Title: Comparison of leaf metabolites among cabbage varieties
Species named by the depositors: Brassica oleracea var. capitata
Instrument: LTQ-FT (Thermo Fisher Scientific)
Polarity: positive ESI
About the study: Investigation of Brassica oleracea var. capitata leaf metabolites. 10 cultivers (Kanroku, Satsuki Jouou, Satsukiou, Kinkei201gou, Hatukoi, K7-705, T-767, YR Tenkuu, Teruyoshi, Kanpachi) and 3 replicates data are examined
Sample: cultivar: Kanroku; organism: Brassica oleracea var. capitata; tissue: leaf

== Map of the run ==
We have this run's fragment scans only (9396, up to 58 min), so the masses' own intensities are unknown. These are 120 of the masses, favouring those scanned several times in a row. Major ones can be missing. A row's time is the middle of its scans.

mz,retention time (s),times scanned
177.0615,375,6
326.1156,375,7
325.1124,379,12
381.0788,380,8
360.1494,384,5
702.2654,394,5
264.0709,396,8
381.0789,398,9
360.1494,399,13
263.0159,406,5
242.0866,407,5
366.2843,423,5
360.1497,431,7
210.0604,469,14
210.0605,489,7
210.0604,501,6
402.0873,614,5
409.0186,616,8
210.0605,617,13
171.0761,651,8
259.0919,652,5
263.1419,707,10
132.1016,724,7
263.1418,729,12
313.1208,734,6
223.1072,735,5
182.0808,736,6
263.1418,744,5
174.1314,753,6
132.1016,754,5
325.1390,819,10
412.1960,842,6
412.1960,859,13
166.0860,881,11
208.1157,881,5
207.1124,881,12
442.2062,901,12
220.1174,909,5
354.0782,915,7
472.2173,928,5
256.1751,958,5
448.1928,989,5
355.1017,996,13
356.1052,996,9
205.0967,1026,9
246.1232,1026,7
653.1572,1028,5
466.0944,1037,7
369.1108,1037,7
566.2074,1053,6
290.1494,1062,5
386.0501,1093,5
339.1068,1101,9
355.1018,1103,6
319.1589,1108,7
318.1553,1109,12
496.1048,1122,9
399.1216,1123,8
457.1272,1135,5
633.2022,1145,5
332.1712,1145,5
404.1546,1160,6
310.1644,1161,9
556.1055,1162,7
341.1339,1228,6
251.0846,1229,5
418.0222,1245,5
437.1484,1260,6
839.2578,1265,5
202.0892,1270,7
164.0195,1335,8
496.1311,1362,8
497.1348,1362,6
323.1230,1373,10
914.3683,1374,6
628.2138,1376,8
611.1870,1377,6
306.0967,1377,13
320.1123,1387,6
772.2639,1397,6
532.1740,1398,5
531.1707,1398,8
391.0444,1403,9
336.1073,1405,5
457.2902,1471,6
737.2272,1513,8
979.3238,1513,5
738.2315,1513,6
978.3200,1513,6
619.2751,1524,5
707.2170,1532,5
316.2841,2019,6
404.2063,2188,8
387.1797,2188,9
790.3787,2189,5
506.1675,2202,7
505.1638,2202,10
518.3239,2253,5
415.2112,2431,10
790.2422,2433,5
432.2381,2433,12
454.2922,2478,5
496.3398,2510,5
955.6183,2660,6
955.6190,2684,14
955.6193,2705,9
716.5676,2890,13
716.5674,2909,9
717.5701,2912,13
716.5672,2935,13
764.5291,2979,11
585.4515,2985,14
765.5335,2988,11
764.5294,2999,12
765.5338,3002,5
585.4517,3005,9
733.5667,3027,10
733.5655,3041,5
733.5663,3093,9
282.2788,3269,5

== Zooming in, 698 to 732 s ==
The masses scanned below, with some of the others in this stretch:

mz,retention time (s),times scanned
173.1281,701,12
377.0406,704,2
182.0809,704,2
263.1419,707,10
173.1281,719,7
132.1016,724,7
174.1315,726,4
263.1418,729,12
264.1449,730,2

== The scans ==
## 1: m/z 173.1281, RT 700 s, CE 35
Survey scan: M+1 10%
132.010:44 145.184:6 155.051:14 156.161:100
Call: Tentative composition C8H17N2O2+. A better scan would help confirm this. Much of the strong signal is not assigned to this ion.

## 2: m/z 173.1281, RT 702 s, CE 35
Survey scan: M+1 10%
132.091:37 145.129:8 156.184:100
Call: Tentative composition C8H17N2O2+. A better scan would help confirm this. Much of the strong signal is not assigned to this ion.

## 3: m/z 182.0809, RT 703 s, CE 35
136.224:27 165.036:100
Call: The ion is C9H12NO3+. A better scan would help confirm this. Much of the strong signal is not assigned to this ion.

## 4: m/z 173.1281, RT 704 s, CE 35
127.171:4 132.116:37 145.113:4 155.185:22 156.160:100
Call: Tentative composition C8H17N2O2+. A better scan would help confirm this. Much of the strong signal is not assigned to this ion.

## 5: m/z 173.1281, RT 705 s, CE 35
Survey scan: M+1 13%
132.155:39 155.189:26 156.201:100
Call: Tentative composition C8H17N2O2+. A better scan would help confirm this. Much of the strong signal is not assigned to this ion.

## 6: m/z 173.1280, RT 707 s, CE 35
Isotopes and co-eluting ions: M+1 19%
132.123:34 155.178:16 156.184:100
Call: Tentative composition C8H17N2O2+. A better scan would help confirm this. Much of the strong signal is not assigned to this ion.

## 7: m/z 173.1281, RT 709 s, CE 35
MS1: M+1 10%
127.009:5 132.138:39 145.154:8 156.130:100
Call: Tentative composition C8H17N2O2+. A better scan would help confirm this. Much of the strong signal is not assigned to this ion.

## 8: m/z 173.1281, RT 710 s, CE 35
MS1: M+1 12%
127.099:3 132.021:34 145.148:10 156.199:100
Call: Tentative composition C8H17N2O2+. A better scan would help confirm this. Much of the strong signal is not assigned to this ion.

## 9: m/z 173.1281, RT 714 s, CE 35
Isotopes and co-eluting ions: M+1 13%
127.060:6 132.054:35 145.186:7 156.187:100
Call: Tentative composition C8H17N2O2+. A better scan would help confirm this. Much of the strong signal is not assigned to this ion.

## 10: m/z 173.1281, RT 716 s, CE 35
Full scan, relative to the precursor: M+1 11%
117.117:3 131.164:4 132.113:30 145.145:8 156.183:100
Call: Tentative composition C8H17N2O2+. A better scan would help confirm this. Much of the strong signal is not assigned to this ion.

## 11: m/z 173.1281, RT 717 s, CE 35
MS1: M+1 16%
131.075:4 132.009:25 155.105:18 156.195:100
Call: The ion is C8H17N2O2+. A better scan would help confirm this. Much of the strong signal is not assigned to this ion.

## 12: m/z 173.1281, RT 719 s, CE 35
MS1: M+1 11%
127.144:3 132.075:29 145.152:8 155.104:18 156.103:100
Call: The ion is C8H17N2O2+. A better scan would help confirm this.
Peaks: 156.103 = C8H14NO2+

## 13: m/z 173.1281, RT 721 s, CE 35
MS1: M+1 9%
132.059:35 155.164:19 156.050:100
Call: Tentative composition C8H17N2O2+. A better scan would help confirm this. Much of the strong signal is not assigned to this ion.

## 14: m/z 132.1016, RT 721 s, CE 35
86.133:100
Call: Tentative composition C6H14NO2+. A better scan would help confirm this. Much of the strong signal is not assigned to this ion.

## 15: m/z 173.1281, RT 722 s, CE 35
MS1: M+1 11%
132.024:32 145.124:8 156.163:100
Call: The ion is C8H17N2O2+. A better scan would help confirm this. Much of the strong signal is not assigned to this ion.

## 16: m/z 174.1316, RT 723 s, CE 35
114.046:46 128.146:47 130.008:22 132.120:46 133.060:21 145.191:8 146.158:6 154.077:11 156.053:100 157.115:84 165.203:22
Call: Tentative composition C8H17N2O2+. The selected precursor is its M+1 isotope peak. The spectrum may be mixed.

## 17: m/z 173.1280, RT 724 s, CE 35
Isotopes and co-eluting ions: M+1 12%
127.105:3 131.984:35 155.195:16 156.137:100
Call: The ion is C8H17N2O2+. A better scan would help confirm this. Much of the strong signal is not assigned to this ion.

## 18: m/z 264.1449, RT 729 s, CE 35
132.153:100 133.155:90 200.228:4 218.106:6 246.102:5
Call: Tentative composition C11H22NO6+. A better scan would help confirm this. Much of the strong signal is not assigned to this ion.

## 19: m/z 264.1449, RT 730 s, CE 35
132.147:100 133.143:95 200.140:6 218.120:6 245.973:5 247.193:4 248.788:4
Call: Tentative composition C11H22NO6+. A better scan would help confirm this. Much of the strong signal is not assigned to this ion.

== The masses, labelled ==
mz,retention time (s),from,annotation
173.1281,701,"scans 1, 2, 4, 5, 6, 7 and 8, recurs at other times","tentatively C8H17N2O2+ (the spectrum may be mixed) (perhaps background, or a peak's tail)"
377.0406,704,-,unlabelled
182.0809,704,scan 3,probably C9H12NO3+ (the spectrum may be mixed)
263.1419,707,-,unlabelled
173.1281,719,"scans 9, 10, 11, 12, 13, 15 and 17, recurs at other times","tentatively C8H17N2O2+ (the spectrum may be mixed) (perhaps background, or a peak's tail)"
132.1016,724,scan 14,tentatively C6H14NO2+ (the spectrum may be mixed)
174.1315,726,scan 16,perhaps an isotope peak of C8H17N2O2+
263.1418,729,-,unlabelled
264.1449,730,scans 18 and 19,tentatively C11H22NO6+ (the spectrum may be mixed)